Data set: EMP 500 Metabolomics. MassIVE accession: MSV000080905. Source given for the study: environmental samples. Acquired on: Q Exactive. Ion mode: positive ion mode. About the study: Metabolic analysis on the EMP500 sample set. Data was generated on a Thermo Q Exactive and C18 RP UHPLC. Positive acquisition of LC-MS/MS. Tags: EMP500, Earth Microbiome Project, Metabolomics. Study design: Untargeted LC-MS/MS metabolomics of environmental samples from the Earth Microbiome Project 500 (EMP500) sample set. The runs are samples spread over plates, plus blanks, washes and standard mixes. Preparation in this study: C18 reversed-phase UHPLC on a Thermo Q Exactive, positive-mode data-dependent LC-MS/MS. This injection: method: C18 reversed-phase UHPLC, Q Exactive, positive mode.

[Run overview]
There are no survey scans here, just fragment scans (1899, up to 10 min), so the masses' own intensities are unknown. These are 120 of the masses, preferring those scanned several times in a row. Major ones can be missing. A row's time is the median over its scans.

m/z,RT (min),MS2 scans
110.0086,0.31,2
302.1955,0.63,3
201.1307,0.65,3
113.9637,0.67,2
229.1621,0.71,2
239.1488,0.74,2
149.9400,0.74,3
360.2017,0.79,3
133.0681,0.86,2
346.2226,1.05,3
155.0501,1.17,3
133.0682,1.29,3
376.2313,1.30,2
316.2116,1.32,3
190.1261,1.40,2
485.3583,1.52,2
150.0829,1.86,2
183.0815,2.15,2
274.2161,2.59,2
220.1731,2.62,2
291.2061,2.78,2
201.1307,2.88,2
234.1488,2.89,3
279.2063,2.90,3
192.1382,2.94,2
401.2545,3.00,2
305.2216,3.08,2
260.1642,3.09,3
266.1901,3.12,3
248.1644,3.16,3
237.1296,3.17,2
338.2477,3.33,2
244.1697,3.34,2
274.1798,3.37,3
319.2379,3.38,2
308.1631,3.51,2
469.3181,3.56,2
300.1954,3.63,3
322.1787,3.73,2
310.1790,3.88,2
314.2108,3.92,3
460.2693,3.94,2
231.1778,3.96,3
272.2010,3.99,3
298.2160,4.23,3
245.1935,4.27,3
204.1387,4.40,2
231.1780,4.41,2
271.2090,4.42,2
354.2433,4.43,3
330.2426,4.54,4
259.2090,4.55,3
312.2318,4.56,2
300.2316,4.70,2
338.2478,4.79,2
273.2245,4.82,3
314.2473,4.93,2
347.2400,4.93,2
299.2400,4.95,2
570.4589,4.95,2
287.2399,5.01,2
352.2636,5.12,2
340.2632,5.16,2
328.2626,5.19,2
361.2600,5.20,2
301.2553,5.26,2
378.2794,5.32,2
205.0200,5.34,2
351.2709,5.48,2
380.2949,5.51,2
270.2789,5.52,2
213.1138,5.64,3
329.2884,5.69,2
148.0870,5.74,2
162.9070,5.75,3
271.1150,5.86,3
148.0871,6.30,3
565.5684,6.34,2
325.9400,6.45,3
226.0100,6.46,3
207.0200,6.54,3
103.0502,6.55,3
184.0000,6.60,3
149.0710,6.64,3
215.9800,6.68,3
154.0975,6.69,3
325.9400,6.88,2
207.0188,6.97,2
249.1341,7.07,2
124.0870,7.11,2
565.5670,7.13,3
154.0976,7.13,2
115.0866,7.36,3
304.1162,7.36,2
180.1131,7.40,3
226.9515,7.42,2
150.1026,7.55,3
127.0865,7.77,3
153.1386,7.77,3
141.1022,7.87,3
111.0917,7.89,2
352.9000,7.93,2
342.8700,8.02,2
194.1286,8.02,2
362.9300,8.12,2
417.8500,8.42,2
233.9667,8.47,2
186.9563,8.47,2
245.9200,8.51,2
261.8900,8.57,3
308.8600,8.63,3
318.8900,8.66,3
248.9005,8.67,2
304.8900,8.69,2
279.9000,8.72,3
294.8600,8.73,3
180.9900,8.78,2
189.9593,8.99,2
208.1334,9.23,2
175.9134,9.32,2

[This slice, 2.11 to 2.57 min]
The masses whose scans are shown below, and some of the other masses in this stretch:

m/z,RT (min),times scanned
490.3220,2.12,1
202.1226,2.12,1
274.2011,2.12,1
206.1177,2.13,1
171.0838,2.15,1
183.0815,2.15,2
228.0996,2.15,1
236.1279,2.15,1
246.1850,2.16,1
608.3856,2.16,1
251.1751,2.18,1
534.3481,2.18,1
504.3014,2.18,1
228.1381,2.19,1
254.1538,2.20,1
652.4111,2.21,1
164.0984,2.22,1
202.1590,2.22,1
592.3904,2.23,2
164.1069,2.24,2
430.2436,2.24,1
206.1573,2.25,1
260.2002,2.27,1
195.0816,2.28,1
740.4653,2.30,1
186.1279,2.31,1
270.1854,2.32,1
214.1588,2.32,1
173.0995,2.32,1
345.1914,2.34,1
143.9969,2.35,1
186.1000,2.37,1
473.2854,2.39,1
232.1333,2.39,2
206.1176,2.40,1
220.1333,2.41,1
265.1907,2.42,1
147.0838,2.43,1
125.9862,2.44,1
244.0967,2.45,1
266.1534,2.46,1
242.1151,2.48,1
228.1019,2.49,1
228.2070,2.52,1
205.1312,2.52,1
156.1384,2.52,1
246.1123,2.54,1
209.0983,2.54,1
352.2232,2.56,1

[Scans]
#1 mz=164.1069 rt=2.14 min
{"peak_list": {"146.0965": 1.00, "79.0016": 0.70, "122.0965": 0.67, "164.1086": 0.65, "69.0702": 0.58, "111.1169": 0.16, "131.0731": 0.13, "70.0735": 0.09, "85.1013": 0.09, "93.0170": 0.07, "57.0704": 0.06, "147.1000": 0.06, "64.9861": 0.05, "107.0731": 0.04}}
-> C10H14NO+; most likely C10H13NO as [M+H]+. No structure assigned.
Peak assignments: m/z 57.0704 C4H9+; m/z 69.0702 C5H9+ (loss of C5H5NO); m/z 122.0965 C8H12N+ (loss of C2H2O); m/z 131.0731 C9H9N+•; m/z 146.0965 C10H12N+ (loss of H2O); m/z 164.1086 precursor

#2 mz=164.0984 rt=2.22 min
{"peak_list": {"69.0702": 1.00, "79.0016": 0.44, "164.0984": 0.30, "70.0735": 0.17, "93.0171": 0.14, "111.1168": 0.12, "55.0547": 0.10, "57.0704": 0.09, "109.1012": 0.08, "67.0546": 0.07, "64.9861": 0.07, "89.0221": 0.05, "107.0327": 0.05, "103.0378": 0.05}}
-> Not annotated.

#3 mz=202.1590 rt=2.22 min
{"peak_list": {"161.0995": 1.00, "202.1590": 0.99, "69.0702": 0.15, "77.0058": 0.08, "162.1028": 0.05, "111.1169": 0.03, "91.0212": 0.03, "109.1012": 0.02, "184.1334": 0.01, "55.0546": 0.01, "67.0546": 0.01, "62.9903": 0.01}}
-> Composition C14H20N+; not identified further. A better scan would help confirm this.

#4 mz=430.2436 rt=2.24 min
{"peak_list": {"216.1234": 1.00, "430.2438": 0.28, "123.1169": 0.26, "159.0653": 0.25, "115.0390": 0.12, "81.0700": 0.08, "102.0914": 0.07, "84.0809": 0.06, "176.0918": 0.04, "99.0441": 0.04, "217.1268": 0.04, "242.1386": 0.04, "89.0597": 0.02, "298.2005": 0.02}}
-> [M+H]+ of C21H35NO8, probably COC(=O)CCC(=O)OCCN1C(C)(C)CC(OC(=O)CCC(=O)OC)CC1(C)C. Class: Carboxylic acids and derivatives.
Peak assignments: m/z 81.0700 C6H9+; m/z 84.0809 C5H10N+ tetrahydropyridinium (piperidine type); m/z 99.0441 C5H7O2+; m/z 102.0914 C5H12NO+; m/z 115.0390 C5H7O3+ (*C(=O)CCC(=O)OC); m/z 123.1169 C9H15+; m/z 159.0653 C7H11O4+ (*CCOC(=O)CCC(=O)OC); m/z 176.0918 C7H14NO4+; m/z 216.1234 C10H18NO4+; m/z 430.2438 precursor
Ranked candidates for C21H35NO8 [M+H]+: COC(=O)CCC(=O)OCCN1C(C)(C)CC(OC(=O)CCC(=O)OC)CC1(C)C (0.78); not listed (0.22)

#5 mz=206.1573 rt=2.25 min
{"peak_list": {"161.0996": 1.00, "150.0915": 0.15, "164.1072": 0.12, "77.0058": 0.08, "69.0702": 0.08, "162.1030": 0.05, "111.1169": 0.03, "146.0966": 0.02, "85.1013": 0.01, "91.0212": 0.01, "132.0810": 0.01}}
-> Tentative composition C10H24NOS+. Another ion of the same compound would help confirm this.
Peak assignments: m/z 69.0702 C5H9+; m/z 77.0058 C2H5OS+; m/z 161.0996 C8H17OS+ (loss of C2H7N)

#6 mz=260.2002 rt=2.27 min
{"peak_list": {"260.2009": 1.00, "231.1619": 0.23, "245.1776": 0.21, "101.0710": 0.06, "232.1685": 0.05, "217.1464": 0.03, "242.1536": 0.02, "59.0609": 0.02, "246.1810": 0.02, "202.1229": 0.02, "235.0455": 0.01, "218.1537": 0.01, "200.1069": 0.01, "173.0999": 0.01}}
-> C17H26NO+; most likely C17H25NO as [M+H]+. No structure assigned.
Peak assignments: m/z 202.1229 C13H16NO+ (loss of C4H10); m/z 217.1464 C14H19NO+•; m/z 218.1537 C14H20NO+ (loss of C3H6); m/z 231.1619 C15H21NO+•; m/z 232.1685 C15H22NO+ (loss of C2H4); m/z 245.1776 C16H23NO+•; m/z 260.2009 precursor

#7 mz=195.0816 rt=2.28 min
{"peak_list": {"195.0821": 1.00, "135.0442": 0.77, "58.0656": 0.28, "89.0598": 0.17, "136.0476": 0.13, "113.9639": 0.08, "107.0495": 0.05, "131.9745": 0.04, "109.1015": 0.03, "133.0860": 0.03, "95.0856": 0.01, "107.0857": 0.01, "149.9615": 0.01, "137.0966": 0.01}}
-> Low-mass fragments fit 89.0598 C4H9O2+, 58.0656 C3H8N+. Possible markers: 89.0598 (polyethylene glycol unit).

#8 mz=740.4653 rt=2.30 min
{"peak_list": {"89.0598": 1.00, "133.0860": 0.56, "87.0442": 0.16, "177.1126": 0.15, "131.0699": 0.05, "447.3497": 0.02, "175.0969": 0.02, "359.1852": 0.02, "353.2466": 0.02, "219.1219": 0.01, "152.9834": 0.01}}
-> [M+NH4]+ of C32H66O17, probably HO-PEG16-OH, OCCOCCOCCOCCOCCOCCOCCOCCOCCOCCOCCOCCOCCOCCOCCOCCO.
Peak assignments: m/z 87.0442 C4H7O2+; m/z 89.0598 C4H9O2+ (*CCOCCO); m/z 131.0699 C6H11O3+; m/z 133.0860 C6H13O3+ (*CCOCCOCCO); m/z 177.1126 C8H17O4+ (*CCOCCOCCOCCO)
Ranked candidates for C32H66O17 [M+NH4]+: HO-PEG16-OH, OCCOCCOCCOCCOCCOCCOCCOCCOCCOCCOCCOCCOCCOCCOCCOCCO (0.83); not listed (0.17)

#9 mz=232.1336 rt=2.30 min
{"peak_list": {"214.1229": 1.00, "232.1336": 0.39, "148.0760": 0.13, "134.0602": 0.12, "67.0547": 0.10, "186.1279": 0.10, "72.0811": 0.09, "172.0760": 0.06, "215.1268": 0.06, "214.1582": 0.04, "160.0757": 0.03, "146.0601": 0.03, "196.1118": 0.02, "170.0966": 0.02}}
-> C14H18NO2+; most likely C14H17NO2 as [M+H]+. No structure assigned.
Peak assignments: m/z 67.0547 C5H7+; m/z 72.0811 C4H10N+; m/z 134.0602 C8H8NO+ (loss of C6H10O); m/z 148.0760 C9H10NO+ (loss of C5H8O); m/z 172.0760 C11H10NO+ (loss of C3H8O); m/z 186.1279 C13H16N+ (loss of CH2O2); m/z 214.1229 C14H16NO+ (loss of H2O); m/z 232.1336 precursor

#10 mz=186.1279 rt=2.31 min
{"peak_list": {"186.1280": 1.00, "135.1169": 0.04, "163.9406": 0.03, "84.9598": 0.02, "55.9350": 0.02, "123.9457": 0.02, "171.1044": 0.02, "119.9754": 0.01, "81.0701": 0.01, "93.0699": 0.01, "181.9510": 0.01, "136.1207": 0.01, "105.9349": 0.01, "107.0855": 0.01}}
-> Tentative composition C13H16N+.

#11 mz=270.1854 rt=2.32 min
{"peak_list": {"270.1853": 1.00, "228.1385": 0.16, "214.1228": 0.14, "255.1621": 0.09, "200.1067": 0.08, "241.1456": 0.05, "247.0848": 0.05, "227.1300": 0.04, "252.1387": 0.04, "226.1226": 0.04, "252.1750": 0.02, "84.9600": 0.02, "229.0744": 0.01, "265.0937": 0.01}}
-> C18H24NO+; most likely C18H23NO as [M+H]+. No structure assigned.
Peak assignments: m/z 200.1067 C13H14NO+ (loss of C5H10); m/z 214.1228 C14H16NO+ (loss of C4H8); m/z 226.1226 C15H16NO+ (loss of C3H8); m/z 227.1300 C15H17NO+•; m/z 228.1385 C15H18NO+ (loss of C3H6); m/z 241.1456 C16H19NO+•; m/z 252.1750 C18H22N+ (loss of H2O); m/z 255.1621 C17H21NO+•; m/z 270.1853 precursor

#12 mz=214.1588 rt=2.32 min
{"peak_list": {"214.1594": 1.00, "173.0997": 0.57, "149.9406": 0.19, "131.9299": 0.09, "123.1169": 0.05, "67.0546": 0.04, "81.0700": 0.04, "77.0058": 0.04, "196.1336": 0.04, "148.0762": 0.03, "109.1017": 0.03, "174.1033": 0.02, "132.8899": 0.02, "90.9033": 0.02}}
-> Low-mass fragments fit 81.0700 C6H9+, 67.0546 C5H7+.

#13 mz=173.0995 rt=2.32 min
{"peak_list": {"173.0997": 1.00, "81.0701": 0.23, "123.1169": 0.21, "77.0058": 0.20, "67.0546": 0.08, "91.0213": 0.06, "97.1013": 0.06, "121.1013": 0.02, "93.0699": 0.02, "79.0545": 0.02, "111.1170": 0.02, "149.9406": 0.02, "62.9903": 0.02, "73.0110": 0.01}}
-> Composition C9H17OS+; not identified further.
Peak assignments: m/z 62.9903 CH3OS+; m/z 67.0546 C5H7+; m/z 73.0110 C3H5S+; m/z 77.0058 C2H5OS+ (loss of C7H12); m/z 79.0545 C6H7+; m/z 81.0701 C6H9+ (loss of C3H8OS); m/z 91.0213 C3H7OS+ (loss of C6H10); m/z 93.0699 C7H9+; m/z 97.1013 C7H13+ (loss of C2H4OS); m/z 111.1170 C8H15+ (loss of CH2OS); m/z 121.1013 C9H13+; m/z 123.1169 C9H15+ (loss of H2OS); m/z 173.0997 precursor

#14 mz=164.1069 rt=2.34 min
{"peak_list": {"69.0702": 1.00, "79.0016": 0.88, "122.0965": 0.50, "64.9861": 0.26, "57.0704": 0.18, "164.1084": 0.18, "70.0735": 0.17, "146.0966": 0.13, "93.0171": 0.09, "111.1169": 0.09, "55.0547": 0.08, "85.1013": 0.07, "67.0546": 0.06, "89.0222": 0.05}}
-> C10H14NO+; most likely C10H13NO as [M+H]+. No structure assigned.
Peak assignments: m/z 55.0547 C4H7+; m/z 57.0704 C4H9+; m/z 67.0546 C5H7+ (loss of C5H7NO); m/z 69.0702 C5H9+ (loss of C5H5NO); m/z 122.0965 C8H12N+ (loss of C2H2O); m/z 146.0966 C10H12N+ (loss of H2O); m/z 164.1084 precursor

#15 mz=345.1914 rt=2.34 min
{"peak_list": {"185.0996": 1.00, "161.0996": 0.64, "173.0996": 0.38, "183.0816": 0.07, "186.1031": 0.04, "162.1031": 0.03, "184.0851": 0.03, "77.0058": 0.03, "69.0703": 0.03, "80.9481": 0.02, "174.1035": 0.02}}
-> Tentative composition C21H26N2NaO+. Another ion of the same compound would help confirm this. Some main peaks are unassigned, so the spectrum may be mixed.

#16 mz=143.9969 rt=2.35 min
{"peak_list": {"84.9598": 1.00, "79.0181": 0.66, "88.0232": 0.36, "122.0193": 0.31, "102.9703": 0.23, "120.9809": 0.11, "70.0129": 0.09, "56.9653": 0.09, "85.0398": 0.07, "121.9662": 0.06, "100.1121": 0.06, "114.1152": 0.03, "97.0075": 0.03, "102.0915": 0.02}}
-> Low-mass fragments fit 79.0181 C5H3O+.

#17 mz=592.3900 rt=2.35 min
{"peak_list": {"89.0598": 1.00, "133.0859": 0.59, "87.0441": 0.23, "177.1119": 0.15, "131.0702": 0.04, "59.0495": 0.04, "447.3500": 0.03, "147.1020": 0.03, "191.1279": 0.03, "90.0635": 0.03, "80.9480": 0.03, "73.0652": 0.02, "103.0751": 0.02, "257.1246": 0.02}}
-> C26H58NO13+; most likely C26H54O13 as [M+NH4]+. No structure assigned.
Peak assignments: m/z 59.0495 C3H7O+; m/z 87.0441 C4H7O2+; m/z 89.0598 C4H9O2+; m/z 131.0702 C6H11O3+; m/z 133.0859 C6H13O3+; m/z 177.1119 C8H17O4+
Ranked candidates for C26H54O13 [M+NH4]+: CCOCCOCCOCCOCCOCCOCCOCCOCCOCCOCCOCCOCCO (0.16); OCCOCCOCCOCCOCCOCCCCOCCOCCOCCOCCOCCOCCO (0.09); not listed (0.75)

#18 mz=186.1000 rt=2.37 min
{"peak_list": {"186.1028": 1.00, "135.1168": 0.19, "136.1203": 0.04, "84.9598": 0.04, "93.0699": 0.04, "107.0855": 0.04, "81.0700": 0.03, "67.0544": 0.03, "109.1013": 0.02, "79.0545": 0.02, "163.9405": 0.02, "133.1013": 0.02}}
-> Tentative composition C9H13N3Na+. Another ion of the same compound would help confirm this.

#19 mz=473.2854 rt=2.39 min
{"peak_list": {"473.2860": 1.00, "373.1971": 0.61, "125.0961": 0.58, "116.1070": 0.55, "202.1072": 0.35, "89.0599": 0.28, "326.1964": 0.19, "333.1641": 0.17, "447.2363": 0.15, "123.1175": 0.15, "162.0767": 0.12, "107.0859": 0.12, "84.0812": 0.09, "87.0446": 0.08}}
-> Low-mass fragments fit 123.1175 C9H15+, 107.0859 C8H11+, 89.0599 C4H9O2+, 87.0446 C4H7O2+, 84.0812 C5H10N+. Possible markers: 89.0599 (polyethylene glycol unit). Tentative formulas, best first: C23H41N2O8+ 0.12.

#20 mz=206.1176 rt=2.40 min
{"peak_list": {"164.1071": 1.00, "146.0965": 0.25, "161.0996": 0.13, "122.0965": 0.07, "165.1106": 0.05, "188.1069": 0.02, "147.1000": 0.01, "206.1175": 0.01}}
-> C12H16NO2+; most likely C12H15NO2 as [M+H]+. No structure assigned.
Peak assignments: m/z 122.0965 C8H12N+ (loss of C4H4O2); m/z 146.0965 C10H12N+ (loss of C2H4O2); m/z 164.1071 C10H14NO+ (loss of C2H2O); m/z 206.1175 precursor

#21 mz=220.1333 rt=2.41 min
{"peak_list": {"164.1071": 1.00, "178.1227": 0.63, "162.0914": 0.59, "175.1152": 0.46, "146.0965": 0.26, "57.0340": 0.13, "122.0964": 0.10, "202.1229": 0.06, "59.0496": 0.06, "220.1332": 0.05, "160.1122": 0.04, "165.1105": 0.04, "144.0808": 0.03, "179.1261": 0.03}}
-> Composition C13H18NO2+; not identified further.
Peak assignments: m/z 57.0340 C3H5O+; m/z 59.0496 C3H7O+; m/z 122.0964 C8H12N+ (loss of C5H6O2); m/z 146.0965 C10H12N+ (loss of C3H6O2); m/z 160.1122 C11H14N+ (loss of C2H4O2); m/z 162.0914 C10H12NO+ (loss of C3H6O); m/z 164.1071 C10H14NO+ (loss of C3H4O); m/z 178.1227 C11H16NO+ (loss of C2H2O); m/z 202.1229 C13H16NO+ (loss of H2O); m/z 220.1332 precursor

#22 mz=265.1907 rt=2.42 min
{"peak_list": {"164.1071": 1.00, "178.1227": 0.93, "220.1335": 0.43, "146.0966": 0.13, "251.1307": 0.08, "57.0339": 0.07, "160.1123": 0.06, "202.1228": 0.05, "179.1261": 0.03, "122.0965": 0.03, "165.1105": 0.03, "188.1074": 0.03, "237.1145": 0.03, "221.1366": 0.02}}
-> Tentative composition C15H25N2O2+.
Peak assignments: m/z 57.0339 C3H5O+; m/z 146.0966 C10H12N+; m/z 160.1123 C11H14N+; m/z 164.1071 C10H14NO+; m/z 178.1227 C11H16NO+ (loss of C4H9NO); m/z 202.1228 C13H16NO+; m/z 220.1335 C13H18NO2+ (loss of C2H7N)

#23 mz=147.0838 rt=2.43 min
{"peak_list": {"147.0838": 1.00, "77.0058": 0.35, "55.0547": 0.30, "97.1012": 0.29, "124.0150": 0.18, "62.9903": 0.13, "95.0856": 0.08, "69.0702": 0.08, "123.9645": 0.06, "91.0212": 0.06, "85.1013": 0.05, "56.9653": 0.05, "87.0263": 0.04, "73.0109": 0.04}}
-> C7H15OS+; most likely C7H14OS as [M+H]+. No structure assigned.
Peak assignments: m/z 55.0547 C4H7+ (loss of C3H8OS); m/z 62.9903 CH3OS+ (loss of C6H12); m/z 69.0702 C5H9+ (loss of C2H6OS); m/z 73.0109 C3H5S+ (loss of C4H10O); m/z 77.0058 C2H5OS+ (loss of C5H10); m/z 85.1013 C6H13+ (loss of CH2OS); m/z 87.0263 C4H7S+ (loss of C3H8O); m/z 91.0212 C3H7OS+ (loss of C4H8); m/z 95.0856 C7H11+; m/z 97.1012 C7H13+ (loss of H2OS); m/z 147.0838 precursor

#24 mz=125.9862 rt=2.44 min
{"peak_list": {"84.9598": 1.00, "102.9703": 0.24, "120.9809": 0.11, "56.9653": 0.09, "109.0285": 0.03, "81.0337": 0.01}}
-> Probably not a sample metabolite as such: calcium adduct ion, CaC3H4NO2+.

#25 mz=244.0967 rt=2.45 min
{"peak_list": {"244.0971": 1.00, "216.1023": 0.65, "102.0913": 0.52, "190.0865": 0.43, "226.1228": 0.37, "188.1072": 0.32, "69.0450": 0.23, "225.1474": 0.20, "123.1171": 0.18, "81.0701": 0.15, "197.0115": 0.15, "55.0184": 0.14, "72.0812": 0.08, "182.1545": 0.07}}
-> C14H14NO3+; most likely C14H13NO3 as [M+H]+. No structure assigned.

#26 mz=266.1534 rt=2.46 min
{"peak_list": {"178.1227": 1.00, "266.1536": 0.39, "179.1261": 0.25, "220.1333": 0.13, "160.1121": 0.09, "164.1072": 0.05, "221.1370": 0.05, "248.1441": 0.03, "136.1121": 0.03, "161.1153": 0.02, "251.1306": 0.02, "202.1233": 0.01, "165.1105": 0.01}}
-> Tentative composition C18H20NO+. A better scan would help confirm this.
Peak assignments: m/z 160.1121 C11H14N+; m/z 164.1072 C10H14NO+; m/z 178.1227 C11H16NO+ (loss of C7H4); m/z 266.1536 precursor

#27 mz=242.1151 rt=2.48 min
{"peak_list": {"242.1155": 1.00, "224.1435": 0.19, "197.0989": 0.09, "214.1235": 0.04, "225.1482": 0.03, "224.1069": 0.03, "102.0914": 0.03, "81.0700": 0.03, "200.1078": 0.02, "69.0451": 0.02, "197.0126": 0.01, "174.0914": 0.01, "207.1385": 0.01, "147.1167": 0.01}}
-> Composition C13H17NNaO2+; not identified further. Another ion of the same compound would help confirm this.

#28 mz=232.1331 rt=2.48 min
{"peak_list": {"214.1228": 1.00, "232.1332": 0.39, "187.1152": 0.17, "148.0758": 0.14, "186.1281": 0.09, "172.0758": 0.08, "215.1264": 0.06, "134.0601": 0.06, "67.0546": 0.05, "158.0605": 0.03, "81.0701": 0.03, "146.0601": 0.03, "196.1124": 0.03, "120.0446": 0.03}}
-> C14H18NO2+; most likely C14H17NO2 as [M+H]+. No structure assigned.
Peak assignments: m/z 67.0546 C5H7+; m/z 134.0601 C8H8NO+ (loss of C6H10O); m/z 148.0758 C9H10NO+ (loss of C5H8O); m/z 172.0758 C11H10NO+ (loss of C3H8O); m/z 186.1281 C13H16N+ (loss of CH2O2); m/z 214.1228 C14H16NO+ (loss of H2O); m/z 232.1332 precursor

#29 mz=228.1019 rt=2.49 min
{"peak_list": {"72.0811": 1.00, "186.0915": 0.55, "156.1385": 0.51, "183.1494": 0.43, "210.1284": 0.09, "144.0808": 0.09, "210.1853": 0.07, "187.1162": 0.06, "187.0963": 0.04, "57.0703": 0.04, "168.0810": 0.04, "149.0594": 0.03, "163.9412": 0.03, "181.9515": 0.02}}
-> Tentative composition C14H14NO2+. Another ion of the same compound would help confirm this.

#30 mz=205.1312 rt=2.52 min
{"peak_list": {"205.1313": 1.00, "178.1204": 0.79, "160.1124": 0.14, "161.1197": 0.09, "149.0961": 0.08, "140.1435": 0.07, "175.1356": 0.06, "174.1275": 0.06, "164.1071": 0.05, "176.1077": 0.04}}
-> Composition C10H18N2NaO+; not identified further. A better scan would help confirm this.
Peak assignments: m/z 140.1435 C9H18N+ (loss of CNNaO); m/z 149.0961 C10H13O+; m/z 164.1071 C10H14NO+; m/z 178.1204 C9H17NNaO+ (loss of HCN); m/z 205.1313 precursor

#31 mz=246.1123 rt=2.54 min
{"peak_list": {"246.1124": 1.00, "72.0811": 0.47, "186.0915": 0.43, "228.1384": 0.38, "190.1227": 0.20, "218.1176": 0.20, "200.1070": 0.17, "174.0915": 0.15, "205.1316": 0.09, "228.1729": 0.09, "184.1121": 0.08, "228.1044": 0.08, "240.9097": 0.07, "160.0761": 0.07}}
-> Composition C14H16NO3+; not identified further.
Peak assignments: m/z 72.0811 C4H10N+; m/z 160.0761 C10H10NO+ (loss of C4H6O2); m/z 174.0915 C11H12NO+ (loss of C3H4O2); m/z 184.1121 C13H14N+ (loss of CH2O3); m/z 186.0915 C12H12NO+ (loss of C2H4O2); m/z 190.1227 C12H16NO+ (loss of C2O2); m/z 200.1070 C13H14NO+ (loss of CH2O2); m/z 218.1176 C13H16NO2+ (loss of CO); m/z 246.1124 precursor

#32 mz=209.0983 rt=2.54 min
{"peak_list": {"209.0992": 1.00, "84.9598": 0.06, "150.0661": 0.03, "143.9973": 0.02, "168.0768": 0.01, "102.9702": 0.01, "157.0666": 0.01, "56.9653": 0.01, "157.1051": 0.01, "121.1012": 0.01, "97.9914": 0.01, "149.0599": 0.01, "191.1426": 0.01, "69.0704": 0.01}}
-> Low-mass fragments fit 121.1012 C9H13+, 69.0704 C5H9+.

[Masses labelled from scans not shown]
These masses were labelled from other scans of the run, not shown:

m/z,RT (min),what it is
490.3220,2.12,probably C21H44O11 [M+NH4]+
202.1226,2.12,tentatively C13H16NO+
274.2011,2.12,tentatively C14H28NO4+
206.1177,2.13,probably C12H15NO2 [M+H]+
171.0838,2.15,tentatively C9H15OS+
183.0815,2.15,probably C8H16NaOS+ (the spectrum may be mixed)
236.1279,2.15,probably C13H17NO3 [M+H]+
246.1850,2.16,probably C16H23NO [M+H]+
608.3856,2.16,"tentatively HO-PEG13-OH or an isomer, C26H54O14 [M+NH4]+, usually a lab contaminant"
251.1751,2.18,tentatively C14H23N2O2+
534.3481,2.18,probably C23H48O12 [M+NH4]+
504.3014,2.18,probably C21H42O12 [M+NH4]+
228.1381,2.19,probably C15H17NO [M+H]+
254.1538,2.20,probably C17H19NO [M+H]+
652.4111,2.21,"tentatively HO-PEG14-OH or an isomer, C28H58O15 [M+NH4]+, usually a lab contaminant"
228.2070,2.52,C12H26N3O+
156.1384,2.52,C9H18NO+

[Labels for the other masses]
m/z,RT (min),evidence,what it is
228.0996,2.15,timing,probably [M+Na]+ of the molecule that gives 206.1177 (C12H15NO2)
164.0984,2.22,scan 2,unassigned
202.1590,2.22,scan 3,probably C14H20N+
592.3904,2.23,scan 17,"probably C26H54O13 [M+NH4]+, in a PEG-type series, so probably a contaminant"
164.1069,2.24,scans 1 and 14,probably C10H13NO [M+H]+
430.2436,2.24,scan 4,"likely COC(=O)CCC(=O)OCCN1C(C)(C)CC(OC(=O)CCC(=O)OC)CC1(C)C, C21H35NO8 [M+H]+, usually a lab contaminant"
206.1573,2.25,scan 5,tentatively C10H24NOS+
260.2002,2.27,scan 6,probably C17H25NO [M+H]+
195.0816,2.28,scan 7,unassigned
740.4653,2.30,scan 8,"likely HO-PEG16-OH, C32H66O17 [M+NH4]+, usually a lab contaminant"
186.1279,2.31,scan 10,tentatively C13H16N+
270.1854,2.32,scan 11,probably C18H23NO [M+H]+
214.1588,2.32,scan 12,unassigned
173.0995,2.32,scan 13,C9H17OS+
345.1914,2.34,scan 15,tentatively C21H26N2NaO+ (the spectrum may be mixed)
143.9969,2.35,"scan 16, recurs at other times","unassigned (perhaps background, or a peak's tail)"
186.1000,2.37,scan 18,tentatively C9H13N3Na+
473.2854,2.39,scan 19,unassigned
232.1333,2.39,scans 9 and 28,probably C14H17NO2 [M+H]+
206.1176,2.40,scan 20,probably C12H15NO2 [M+H]+
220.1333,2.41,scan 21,C13H18NO2+
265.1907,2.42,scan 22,tentatively C15H25N2O2+
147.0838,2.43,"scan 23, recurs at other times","probably C7H14OS [M+H]+ (perhaps background, or a peak's tail)"
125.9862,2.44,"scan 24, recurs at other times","probably a calcium adduct ion (perhaps background, or a peak's tail)"
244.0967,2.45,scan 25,probably C14H13NO3 [M+H]+
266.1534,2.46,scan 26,tentatively C18H20NO+
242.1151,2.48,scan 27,probably C13H17NNaO2+
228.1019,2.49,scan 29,tentatively C14H14NO2+
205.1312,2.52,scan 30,probably C10H18N2NaO+
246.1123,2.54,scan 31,C14H16NO3+
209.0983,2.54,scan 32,unassigned
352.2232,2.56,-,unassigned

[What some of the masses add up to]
- At 2.13 min, 2 masses probably come from one molecule, C12H15NO2: 206.1177 [M+H]+ and 228.0996 [M+Na]+.